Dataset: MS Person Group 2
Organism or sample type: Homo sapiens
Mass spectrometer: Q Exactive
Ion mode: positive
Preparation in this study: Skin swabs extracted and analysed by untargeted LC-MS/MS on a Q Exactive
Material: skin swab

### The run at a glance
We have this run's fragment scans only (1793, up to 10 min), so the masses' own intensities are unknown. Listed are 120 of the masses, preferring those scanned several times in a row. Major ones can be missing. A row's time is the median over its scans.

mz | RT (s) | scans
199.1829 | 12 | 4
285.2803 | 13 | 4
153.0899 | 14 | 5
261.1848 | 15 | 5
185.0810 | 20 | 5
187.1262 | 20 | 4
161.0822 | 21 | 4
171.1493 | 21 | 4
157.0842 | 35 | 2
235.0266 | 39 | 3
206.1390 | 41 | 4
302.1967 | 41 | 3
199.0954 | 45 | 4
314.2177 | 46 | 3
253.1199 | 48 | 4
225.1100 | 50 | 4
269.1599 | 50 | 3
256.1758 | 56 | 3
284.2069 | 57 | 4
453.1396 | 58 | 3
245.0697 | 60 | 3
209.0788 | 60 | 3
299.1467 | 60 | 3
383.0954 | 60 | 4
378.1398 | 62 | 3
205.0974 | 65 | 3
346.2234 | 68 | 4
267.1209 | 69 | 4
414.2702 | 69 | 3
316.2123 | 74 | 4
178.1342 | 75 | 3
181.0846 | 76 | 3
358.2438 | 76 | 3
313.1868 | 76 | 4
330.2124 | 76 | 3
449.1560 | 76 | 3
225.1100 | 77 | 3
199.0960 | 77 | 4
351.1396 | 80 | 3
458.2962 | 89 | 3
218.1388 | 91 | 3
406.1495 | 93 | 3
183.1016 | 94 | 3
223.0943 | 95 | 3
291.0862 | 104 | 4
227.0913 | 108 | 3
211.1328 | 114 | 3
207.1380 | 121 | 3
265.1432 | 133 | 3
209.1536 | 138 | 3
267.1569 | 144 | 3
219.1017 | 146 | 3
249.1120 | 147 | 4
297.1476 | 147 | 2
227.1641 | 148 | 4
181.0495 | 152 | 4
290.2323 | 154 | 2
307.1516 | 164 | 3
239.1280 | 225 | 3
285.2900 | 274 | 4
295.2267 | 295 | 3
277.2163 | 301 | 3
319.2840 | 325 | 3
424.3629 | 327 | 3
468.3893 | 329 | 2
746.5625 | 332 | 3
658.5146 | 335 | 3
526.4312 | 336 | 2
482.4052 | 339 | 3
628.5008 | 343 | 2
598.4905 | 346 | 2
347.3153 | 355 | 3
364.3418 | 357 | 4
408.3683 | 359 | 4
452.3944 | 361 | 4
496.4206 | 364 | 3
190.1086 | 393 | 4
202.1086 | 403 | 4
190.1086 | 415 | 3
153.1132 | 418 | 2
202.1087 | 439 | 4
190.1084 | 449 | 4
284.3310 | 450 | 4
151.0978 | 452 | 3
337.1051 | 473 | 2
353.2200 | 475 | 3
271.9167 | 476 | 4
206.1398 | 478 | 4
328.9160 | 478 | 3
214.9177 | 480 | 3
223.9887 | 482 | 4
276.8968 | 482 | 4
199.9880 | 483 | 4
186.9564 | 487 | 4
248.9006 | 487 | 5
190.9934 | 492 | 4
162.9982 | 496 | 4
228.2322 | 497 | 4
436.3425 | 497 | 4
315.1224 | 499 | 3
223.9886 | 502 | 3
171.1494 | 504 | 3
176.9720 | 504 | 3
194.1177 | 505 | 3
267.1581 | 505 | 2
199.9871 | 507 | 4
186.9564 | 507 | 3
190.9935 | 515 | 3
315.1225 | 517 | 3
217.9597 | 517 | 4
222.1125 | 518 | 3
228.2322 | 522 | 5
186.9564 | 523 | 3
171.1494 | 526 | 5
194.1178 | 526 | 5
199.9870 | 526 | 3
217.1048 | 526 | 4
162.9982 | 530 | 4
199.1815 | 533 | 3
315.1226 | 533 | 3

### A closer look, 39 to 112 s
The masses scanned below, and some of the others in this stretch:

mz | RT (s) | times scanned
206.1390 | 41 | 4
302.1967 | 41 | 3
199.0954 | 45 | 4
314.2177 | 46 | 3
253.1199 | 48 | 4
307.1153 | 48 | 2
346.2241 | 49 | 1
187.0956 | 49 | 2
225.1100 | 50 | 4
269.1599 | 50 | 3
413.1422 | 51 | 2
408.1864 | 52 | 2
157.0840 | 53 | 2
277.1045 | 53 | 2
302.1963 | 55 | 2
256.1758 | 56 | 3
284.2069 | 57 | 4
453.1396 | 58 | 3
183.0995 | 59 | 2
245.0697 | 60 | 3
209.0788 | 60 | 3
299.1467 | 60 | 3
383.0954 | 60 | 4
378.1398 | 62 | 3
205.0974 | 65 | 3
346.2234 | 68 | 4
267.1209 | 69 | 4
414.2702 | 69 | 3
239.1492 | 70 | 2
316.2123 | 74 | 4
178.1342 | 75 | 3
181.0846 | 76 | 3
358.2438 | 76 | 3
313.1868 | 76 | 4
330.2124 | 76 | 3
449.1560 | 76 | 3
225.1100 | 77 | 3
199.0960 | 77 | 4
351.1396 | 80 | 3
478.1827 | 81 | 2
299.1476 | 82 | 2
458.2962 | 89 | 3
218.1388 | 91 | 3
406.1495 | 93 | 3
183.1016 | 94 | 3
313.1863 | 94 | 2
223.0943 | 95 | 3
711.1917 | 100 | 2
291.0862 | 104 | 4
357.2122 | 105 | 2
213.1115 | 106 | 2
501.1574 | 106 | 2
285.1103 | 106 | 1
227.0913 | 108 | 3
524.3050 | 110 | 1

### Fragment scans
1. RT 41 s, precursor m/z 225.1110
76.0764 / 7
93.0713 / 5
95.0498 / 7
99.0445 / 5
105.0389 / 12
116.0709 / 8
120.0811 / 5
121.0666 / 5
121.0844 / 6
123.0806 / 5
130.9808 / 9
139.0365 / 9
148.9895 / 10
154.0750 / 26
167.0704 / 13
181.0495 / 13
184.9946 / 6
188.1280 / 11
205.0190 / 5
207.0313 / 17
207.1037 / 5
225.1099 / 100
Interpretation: Fragments with one fitting formula: 120.0811 C8H10N+, 116.0709 C5H10NO2+, 99.0445 C5H7O2+, 95.0498 C6H7O+, 76.0764 C3H10NO+. Commonly read as 120.0811 (phenylalanine immonium), though other structures fit.

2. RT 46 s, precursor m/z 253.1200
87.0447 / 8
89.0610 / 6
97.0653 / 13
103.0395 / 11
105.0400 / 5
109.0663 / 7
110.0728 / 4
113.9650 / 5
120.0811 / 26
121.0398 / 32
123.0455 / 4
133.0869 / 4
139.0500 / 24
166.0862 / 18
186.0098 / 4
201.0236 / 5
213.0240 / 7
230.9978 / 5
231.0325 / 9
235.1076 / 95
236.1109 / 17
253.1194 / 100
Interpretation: Best ion formula, uncertain: C12H17N2O4+. Estimated probability 0.56.
Peak formulas, by exact mass: 253.1194 = C12H17N2O4+ precursor; 235.1076 = C12H15N2O3+ loss of H2O; 166.0862 = C9H12NO2+ loss of C3H5NO2; 139.0500 = C6H7N2O2+; 133.0869 = C6H13O3+; 121.0398 = C6H5N2O+; 120.0811 = C8H10N+; 103.0395 = C4H7O3+; 97.0653 = C6H9O+; 87.0447 = C4H7O2+

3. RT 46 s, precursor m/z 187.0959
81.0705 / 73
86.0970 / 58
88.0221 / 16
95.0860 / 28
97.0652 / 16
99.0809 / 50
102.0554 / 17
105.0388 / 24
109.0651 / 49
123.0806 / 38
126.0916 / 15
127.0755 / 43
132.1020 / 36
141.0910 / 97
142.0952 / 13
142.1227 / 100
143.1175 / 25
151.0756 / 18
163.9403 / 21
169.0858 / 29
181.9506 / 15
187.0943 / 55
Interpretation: Precursor loses H2O to 169.0858, CH2O2 to 141.0910, C2H4O2 to 127.0755, CH2O2 + H2O to 123.0806. Fragments with one fitting formula: 126.0916 C7H12NO+, 123.0806 C8H11O+, 109.0651 C7H9O+, 99.0809 C6H11O+, 97.0652 C6H9O+, 95.0860 C7H11+, 81.0705 C6H9+.

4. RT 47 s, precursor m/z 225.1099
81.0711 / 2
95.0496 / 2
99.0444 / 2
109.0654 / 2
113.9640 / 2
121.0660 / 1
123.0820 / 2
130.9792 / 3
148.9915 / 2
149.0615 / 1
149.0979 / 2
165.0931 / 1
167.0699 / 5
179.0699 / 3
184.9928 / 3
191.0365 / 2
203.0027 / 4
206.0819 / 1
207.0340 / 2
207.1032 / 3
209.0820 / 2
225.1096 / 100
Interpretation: Best ion formula, uncertain: C10H18NaO4+. This scan alone may not settle the call.

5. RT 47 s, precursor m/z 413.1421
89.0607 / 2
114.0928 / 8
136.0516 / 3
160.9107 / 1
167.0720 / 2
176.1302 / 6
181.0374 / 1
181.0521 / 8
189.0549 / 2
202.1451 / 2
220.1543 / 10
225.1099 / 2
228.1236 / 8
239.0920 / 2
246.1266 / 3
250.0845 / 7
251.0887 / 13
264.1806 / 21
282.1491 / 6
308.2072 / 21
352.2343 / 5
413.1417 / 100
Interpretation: The ion is C17H26NaO10+. This scan alone may not settle the call.

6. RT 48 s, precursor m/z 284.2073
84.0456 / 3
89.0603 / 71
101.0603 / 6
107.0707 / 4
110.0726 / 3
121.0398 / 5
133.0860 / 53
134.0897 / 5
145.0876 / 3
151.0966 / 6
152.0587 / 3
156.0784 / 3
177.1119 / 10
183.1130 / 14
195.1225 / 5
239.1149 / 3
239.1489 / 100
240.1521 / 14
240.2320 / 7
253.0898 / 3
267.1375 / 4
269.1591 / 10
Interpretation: Ion C12H30NO6+, likely [M+NH4]+ of C12H26O6; structure open. Estimated probability 0.84. Likely class: Organooxygen compounds. This scan alone may not settle the call.
Chance of each structure for C12H26O6 [M+NH4]+: 3,6,9,12,15-Pentaoxaheptadecan-1-ol, CCOCCOCCOCCOCCOCCO: 0.44; other: 0.56
Peak formulas, by exact mass: 239.1489 = C10H23O6+ loss of C2H7N; 195.1225 = C8H19O5+ loss of C4H11NO; 151.0966 = C6H15O4+; 133.0860 = C6H13O3+; 107.0707 = C4H11O3+; 101.0603 = C5H9O2+; 89.0603 = C4H9O2+

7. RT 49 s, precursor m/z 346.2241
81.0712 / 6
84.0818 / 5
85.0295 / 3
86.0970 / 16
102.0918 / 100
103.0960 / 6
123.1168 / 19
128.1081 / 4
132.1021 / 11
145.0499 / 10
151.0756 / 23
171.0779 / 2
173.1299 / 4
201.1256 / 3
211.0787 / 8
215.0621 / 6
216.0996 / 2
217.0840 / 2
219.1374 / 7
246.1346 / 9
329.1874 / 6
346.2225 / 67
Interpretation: Formula candidates: C17H32NO6+, score 0.23. Fragments with one fitting formula: 132.1021 C6H14NO2+, 123.1168 C9H15+, 102.0918 C5H12NO+, 86.0970 C5H12N+. Commonly read as 86.0970 (leucine or isoleucine immonium), though other structures fit.

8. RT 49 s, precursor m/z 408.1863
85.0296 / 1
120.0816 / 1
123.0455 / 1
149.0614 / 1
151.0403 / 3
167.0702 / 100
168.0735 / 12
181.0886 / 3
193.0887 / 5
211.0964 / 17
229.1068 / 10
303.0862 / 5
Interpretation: Tentatively COc1cc(CC(O)CO)cc(OC)c1OC1OC(CO)C(O)C(O)C1O or a related isomer (C17H26O10, [M+NH4]+). Estimated probability 0.53.
Peak formulas, by exact mass: 229.1068 = C11H17O5+; 211.0964 = C11H15O4+; 167.0702 = C9H11O3+

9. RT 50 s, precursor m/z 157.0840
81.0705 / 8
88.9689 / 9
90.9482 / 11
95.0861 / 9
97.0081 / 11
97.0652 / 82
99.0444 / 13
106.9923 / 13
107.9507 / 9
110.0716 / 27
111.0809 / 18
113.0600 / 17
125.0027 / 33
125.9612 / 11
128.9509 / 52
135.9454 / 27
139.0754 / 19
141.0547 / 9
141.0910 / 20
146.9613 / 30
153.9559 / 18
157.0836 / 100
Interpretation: Best ion formula, uncertain: C6H14NaO3+. The call may need more than this one scan.

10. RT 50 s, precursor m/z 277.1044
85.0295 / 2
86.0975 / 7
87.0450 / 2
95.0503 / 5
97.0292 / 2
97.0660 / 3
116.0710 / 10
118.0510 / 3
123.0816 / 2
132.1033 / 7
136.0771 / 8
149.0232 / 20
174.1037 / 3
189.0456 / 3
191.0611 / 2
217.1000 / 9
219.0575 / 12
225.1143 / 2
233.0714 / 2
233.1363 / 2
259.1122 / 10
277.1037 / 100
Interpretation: Fragments with one fitting formula: 116.0710 C5H10NO2+, 97.0292 C5H5O2+, 87.0450 C4H7O2+.

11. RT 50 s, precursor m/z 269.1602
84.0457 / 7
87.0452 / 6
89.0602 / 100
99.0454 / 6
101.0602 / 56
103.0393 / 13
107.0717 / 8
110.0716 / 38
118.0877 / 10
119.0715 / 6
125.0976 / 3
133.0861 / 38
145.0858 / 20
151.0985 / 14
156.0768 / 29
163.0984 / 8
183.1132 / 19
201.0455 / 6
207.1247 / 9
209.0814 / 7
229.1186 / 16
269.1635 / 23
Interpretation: Ion C11H25O7+, likely [M+H]+ of C11H24O7; structure open. This scan alone may not settle the call. Estimated probability 0.74.
Chance of each structure for C11H24O7 [M+H]+: OCCOCCOCCOCC(O)COCCO (in silico): 0.07; 1,3-bis[2-(2-hydroxyethoxy)ethoxy]propan-2-ol, OCCOCCOCC(O)COCCOCCO: 0.05; other: 0.88
Peak formulas, by exact mass: 145.0858 = C7H13O3+; 133.0861 = C6H13O3+; 119.0715 = C5H11O3+; 103.0393 = C4H7O3+; 101.0602 = C5H9O2+; 89.0602 = C4H9O2+; 87.0452 = C4H7O2+

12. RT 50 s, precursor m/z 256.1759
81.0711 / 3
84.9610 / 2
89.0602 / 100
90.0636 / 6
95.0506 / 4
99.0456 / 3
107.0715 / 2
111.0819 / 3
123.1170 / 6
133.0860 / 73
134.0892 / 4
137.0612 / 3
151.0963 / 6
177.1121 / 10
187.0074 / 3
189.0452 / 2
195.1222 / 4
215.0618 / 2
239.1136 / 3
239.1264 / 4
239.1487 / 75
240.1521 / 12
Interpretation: [M+NH4]+ of C10H22O6, probably pentaethylene glycol, OCCOCCOCCOCCOCCO. Estimated probability 0.89. Likely class: Organooxygen compounds.
Chance of each structure for C10H22O6 [M+NH4]+: pentaethylene glycol, OCCOCCOCCOCCOCCO: 0.89; other: 0.11
Peak formulas, by exact mass: 239.1487 = C10H23O6+ loss of NH3; 195.1222 = C8H19O5+ (piece *OCCOCCOCCOCCO); 177.1121 = C8H17O4+ (piece *CCOCCOCCOCCO); 151.0963 = C6H15O4+ (piece *OCCOCCOCCO); 133.0860 = C6H13O3+ (piece *CCOCCOCCO); 123.1170 = C9H15+; 89.0602 = C4H9O2+ (piece *CCOCCO)

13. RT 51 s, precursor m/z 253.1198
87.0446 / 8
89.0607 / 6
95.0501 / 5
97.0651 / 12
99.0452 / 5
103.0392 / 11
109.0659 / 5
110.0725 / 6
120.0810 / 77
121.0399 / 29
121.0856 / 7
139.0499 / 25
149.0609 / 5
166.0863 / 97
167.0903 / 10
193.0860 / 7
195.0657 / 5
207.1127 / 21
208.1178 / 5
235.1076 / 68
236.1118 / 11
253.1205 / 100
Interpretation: Fragments with one fitting formula: 139.0499 C6H7N2O2+, 120.0810 C8H10N+, 103.0392 C4H7O3+, 97.0651 C6H9O+, 95.0501 C6H7O+, 89.0607 C4H9O2+, 87.0446 C4H7O2+. Commonly read as 120.0810 (phenylalanine immonium), though other structures fit.

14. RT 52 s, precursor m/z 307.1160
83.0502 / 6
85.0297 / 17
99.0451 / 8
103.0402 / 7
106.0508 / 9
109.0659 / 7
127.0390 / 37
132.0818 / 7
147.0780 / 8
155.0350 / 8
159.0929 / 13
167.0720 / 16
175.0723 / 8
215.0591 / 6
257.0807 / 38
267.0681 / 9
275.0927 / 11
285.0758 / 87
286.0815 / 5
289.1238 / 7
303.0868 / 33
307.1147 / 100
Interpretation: Comes out with scan 11, and the two masses fit one molecule, C11H24O7, as [M+H]+ there and [M+K]+ here. From this scan alone: Fragments with one fitting formula: 155.0350 C7H7O4+, 132.0818 C9H10N+, 106.0508 C3H8NO3+.

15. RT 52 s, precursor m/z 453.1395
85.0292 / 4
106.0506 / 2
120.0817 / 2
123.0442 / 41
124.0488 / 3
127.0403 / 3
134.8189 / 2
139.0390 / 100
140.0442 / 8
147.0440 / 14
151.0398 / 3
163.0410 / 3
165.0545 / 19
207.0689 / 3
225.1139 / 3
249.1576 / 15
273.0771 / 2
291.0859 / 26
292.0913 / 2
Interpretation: Tentatively Catechin 7-O-glucopyranoside, OCC1OC(Oc2cc(O)c3c(c2)OC(c2ccc(O)c(O)c2)C(O)C3)C(O)C(O)C1O or a related isomer (C21H24O11, [M+H]+). Estimated probability 0.50. Likely class: Flavonoids.
Peak formulas, by exact mass: 291.0859 = C15H15O6+; 165.0545 = C9H9O3+; 147.0440 = C9H7O2+; 139.0390 = C7H7O3+; 123.0442 = C7H7O2+

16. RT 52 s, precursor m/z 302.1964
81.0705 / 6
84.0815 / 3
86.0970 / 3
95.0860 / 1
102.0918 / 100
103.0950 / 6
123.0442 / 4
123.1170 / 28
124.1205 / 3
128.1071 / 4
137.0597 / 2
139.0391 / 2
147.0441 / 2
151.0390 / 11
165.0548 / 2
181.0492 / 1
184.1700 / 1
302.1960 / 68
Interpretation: Tentatively CC1(C)CC(OC(=O)CCC(=O)O)CC(C)(C)N1CCO (C15H27NO5, [M+H]+). Estimated probability 0.65.
Chance of each structure for C15H27NO5 [M+H]+: CC1(C)CC(OC(=O)CCC(=O)O)CC(C)(C)N1CCO: 0.65; CC1(C)CC(O)CC(C)(C)N1CCOC(=O)CCC(=O)O: 0.05; CCON1C(C)(C)CC(OC(=O)CCC(=O)O)CC1(C)C: 0.04; CC(O)N1C(C)(C)CC(OC(=O)CCC(=O)O)CC1(C)C: 0.03; other: 0.23
Peak formulas, by exact mass: 302.1960 = C15H28NO5+ precursor; 151.0390 = C8H7O3+; 123.1170 = C9H15+; 102.0918 = C5H12NO+; 81.0705 = C6H9+

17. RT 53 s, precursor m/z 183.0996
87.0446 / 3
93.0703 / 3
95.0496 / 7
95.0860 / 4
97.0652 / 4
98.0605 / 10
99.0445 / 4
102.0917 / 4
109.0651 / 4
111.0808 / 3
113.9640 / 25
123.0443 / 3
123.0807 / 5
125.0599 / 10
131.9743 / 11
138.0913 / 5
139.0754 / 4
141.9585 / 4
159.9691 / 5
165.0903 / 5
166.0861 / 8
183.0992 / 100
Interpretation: Precursor loses H2O to 165.0903. Fragments with one fitting formula: 123.0443 C7H7O2+, 111.0808 C7H11O+, 109.0651 C7H9O+, 102.0917 C5H12NO+, 87.0446 C4H7O2+.

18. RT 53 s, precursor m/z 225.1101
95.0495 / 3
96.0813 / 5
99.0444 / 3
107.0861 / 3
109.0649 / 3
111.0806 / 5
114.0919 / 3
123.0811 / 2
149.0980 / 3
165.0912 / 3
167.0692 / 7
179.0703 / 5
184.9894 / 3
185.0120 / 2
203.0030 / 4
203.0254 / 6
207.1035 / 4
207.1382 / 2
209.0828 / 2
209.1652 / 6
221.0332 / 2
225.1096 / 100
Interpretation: Best ion formula, uncertain: C10H18NaO4+. This scan alone may not settle the call.

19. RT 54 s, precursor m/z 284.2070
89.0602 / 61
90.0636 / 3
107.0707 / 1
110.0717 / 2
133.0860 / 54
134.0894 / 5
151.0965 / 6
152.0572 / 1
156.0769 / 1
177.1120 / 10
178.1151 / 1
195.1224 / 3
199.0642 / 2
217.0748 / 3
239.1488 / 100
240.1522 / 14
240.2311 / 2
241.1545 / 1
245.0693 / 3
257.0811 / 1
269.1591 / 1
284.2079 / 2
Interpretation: Tentatively 3,6,9,12,15-Pentaoxaheptadecan-1-ol, CCOCCOCCOCCOCCOCCO (C12H26O6, [M+NH4]+). Estimated probability 0.55. Likely class: Organooxygen compounds.
Chance of each structure for C12H26O6 [M+NH4]+: 3,6,9,12,15-Pentaoxaheptadecan-1-ol, CCOCCOCCOCCOCCOCCO: 0.55; other: 0.45
Peak formulas, by exact mass: 284.2079 = C12H30NO6+ precursor; 239.1488 = C10H23O6+ loss of C2H7N; 151.0965 = C6H15O4+; 133.0860 = C6H13O3+; 89.0602 = C4H9O2+

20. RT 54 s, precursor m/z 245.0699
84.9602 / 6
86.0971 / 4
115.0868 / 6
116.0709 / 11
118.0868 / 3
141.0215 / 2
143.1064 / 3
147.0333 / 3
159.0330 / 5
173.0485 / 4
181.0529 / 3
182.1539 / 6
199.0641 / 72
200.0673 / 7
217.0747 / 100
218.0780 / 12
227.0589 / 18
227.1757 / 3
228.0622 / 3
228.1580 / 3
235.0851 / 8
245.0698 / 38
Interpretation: Likely metal adduct ion. Estimated probability 0.85.

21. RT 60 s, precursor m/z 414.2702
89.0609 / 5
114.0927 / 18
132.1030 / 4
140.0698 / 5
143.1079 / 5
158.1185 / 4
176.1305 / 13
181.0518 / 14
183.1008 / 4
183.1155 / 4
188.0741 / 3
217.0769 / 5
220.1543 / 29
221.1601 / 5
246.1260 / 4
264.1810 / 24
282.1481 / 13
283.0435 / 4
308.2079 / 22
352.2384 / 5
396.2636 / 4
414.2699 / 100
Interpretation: Ion C18H40NO9+, likely [M+H]+ of C18H39NO9; structure open. This scan alone may not settle the call. Estimated probability 0.77.
Chance of each structure for C18H39NO9 [M+H]+: OCCOCCOCCNCCOCCOCCOCCOCCOCCO: 0.14; OCCOCCOCCN(CCOCCOCCO)CCOCCOCCO: 0.08; other: 0.78
Peak formulas, by exact mass: 414.2699 = C18H40NO9+ precursor; 308.2079 = C14H30NO6+; 282.1481 = C15H22O5+•; 264.1810 = C12H26NO5+; 220.1543 = C10H22NO4+; 158.1185 = C8H16NO2+; 143.1079 = C8H15O2+; 132.1030 = C6H14NO2+

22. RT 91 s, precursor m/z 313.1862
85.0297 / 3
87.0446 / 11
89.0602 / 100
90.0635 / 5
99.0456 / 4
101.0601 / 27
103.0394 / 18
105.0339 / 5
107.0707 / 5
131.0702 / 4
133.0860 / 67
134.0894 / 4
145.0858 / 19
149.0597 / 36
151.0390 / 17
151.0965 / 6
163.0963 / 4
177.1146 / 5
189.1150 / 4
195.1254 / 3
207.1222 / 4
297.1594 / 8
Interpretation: Best ion formula, uncertain: C13H29O8+. Estimated probability 0.59.
Peak formulas, by exact mass: 207.1222 = C9H19O5+; 163.0963 = C7H15O4+; 151.0965 = C6H15O4+; 151.0390 = C8H7O3+; 149.0597 = C9H9O2+; 145.0858 = C7H13O3+; 133.0860 = C6H13O3+; 131.0702 = C6H11O3+; 107.0707 = C4H11O3+; 105.0339 = C7H5O+; 103.0394 = C4H7O3+; 101.0601 = C5H9O2+; 89.0602 = C4H9O2+; 87.0446 = C4H7O2+

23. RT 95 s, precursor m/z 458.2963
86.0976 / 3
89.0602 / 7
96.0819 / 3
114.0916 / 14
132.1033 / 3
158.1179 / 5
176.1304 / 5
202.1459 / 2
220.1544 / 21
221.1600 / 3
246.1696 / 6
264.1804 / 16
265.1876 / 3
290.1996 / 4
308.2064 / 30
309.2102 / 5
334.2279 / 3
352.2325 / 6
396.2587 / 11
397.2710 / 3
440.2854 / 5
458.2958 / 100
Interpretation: Ion C20H44NO10+, likely [M+H]+ of C20H43NO10; structure open. Estimated probability 0.75.
Peak formulas, by exact mass: 458.2958 = C20H44NO10+ precursor; 440.2854 = C20H42NO9+ loss of H2O; 396.2587 = C18H38NO8+ loss of C2H6O2; 352.2325 = C16H34NO7+; 308.2064 = C14H30NO6+; 264.1804 = C12H26NO5+; 246.1696 = C12H24NO4+; 220.1544 = C10H22NO4+; 158.1179 = C8H16NO2+; 114.0916 = C6H12NO+; 96.0819 = C6H10N+; 89.0602 = C4H9O2+

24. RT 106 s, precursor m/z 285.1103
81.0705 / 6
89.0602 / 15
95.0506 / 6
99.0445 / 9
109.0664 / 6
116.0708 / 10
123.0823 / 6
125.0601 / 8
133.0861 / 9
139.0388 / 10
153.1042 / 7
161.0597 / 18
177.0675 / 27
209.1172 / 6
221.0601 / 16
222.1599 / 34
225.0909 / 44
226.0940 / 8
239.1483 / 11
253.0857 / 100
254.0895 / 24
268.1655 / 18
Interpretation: Precursor loses CH4O to 253.0857, C2H4O2 to 225.0909. Fragments with one fitting formula: 133.0861 C6H13O3+, 125.0601 C7H9O2+, 116.0708 C5H10NO2+, 99.0445 C5H7O2+, 89.0602 C4H9O2+, 81.0705 C6H9+.

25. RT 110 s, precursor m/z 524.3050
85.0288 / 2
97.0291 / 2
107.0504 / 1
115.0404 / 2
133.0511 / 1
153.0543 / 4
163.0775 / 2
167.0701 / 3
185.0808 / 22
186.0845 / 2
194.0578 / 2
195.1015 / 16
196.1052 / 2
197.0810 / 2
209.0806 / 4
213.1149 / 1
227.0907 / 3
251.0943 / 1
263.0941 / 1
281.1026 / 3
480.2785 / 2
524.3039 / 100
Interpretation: Ion C22H47NNaO11+, likely [M+Na]+ of C22H47NO11; structure open. This ion alone may not settle the call. Estimated probability 0.75.
Peak formulas, by exact mass: 524.3039 = C22H47NNaO11+ precursor; 480.2785 = C20H43NNaO10+ loss of C2H4O; 281.1026 = C14H17O6+; 227.0907 = C11H15O5+; 209.0806 = C11H13O4+; 197.0810 = C10H13O4+; 195.1015 = C11H15O3+; 185.0808 = C9H13O4+; 167.0701 = C9H11O3+; 153.0543 = C8H9O3+; 107.0504 = C7H7O+; 97.0291 = C5H5O2+; 85.0288 = C4H5O2+

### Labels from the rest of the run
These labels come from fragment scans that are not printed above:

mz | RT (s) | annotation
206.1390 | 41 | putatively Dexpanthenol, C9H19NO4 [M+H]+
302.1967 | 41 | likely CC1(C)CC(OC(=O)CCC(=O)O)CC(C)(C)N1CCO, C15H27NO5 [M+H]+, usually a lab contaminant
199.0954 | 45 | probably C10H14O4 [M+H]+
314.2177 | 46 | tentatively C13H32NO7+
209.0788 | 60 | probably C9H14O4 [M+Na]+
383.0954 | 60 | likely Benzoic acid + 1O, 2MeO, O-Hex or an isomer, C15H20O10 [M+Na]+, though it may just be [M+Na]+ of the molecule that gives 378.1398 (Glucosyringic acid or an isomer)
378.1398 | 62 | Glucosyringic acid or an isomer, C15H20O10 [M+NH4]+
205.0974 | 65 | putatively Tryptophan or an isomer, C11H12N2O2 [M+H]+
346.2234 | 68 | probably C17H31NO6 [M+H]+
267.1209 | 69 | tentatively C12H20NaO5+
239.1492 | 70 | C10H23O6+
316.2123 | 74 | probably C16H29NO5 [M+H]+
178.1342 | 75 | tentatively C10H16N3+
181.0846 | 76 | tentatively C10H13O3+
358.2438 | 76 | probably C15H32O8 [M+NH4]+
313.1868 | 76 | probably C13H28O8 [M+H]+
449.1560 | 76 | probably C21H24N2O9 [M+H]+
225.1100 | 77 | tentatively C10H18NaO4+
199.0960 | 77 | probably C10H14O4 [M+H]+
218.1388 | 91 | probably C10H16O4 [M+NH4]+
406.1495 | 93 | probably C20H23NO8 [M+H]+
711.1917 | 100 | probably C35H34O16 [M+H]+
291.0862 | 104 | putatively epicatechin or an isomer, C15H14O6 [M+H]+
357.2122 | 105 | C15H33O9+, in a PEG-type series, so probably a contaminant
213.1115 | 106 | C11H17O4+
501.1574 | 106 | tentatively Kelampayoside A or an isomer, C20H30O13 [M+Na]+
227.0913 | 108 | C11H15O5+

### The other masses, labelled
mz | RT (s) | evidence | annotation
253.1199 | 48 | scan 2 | tentatively C12H17N2O4+
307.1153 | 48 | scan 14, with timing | probably [M+K]+ of the molecule that gives 269.1599 (C11H24O7)
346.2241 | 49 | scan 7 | unassigned
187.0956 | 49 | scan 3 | unassigned
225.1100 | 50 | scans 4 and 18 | tentatively C10H18NaO4+
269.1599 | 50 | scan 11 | probably C11H24O7 [M+H]+
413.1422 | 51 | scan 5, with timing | probably [M+Na]+ of the molecule that gives 408.1864 (tentatively COc1cc(CC(O)CO)cc(OC)c1OC1OC(CO)C(O)C(O)C1O or an isomer)
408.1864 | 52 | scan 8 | tentatively COc1cc(CC(O)CO)cc(OC)c1OC1OC(CO)C(O)C(O)C1O or an isomer, C17H26O10 [M+NH4]+
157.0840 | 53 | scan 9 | tentatively C6H14NaO3+
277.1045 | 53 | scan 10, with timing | probably [M+K]+ of the molecule that gives 256.1758 (likely pentaethylene glycol), usually a lab contaminant
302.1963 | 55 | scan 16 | tentatively CC1(C)CC(OC(=O)CCC(=O)O)CC(C)(C)N1CCO, C15H27NO5 [M+H]+, usually a lab contaminant
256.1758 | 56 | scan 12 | likely pentaethylene glycol, C10H22O6 [M+NH4]+, usually a lab contaminant
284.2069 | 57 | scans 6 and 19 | tentatively 3,6,9,12,15-Pentaoxaheptadecan-1-ol, C12H26O6 [M+NH4]+, usually a lab contaminant
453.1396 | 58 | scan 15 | tentatively Catechin 7-O-glucopyranoside or an isomer, C21H24O11 [M+H]+
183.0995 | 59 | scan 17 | unassigned
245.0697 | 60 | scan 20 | probably a metal adduct ion
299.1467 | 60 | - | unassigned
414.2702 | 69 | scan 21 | probably C18H39NO9 [M+H]+
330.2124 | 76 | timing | probably [M+NH4]+ of the molecule that gives 313.1868 (C13H28O8)
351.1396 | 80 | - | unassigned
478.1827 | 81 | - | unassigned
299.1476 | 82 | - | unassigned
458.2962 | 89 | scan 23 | probably C20H43NO10 [M+H]+
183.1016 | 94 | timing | probably [M+H-H2O]+ of the molecule that gives 218.1388 (C10H16O4)
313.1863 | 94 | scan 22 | tentatively C13H29O8+, in a PEG-type series, so probably a contaminant
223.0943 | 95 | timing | probably [M+Na]+ of the molecule that gives 218.1388 (C10H16O4)
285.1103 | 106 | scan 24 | unassigned
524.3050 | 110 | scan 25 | probably C22H47NO11 [M+Na]+

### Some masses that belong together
- At 50 s, 2 masses probably come from one molecule, C11H24O7: 269.1599 [M+H]+ and 307.1153 [M+K]+.
- At 52 s, 2 masses probably come from one molecule, tentatively COc1cc(CC(O)CO)cc(OC)c1OC1OC(CO)C(O)C(O)C1O or an isomer (C17H26O10): 408.1864 [M+NH4]+ and 413.1422 [M+Na]+.
- At 56 s, 2 masses probably come from one molecule, likely pentaethylene glycol (C10H22O6), usually a lab contaminant: 256.1758 [M+NH4]+ and 277.1045 [M+K]+.
- At 76 s, 2 masses probably come from one molecule, C13H28O8: 313.1868 [M+H]+ and 330.2124 [M+NH4]+.
- At 91 s, 3 masses probably come from one molecule, C10H16O4: 218.1388 [M+NH4]+, 223.0943 [M+Na]+ and 183.1016 [M+H-H2O]+.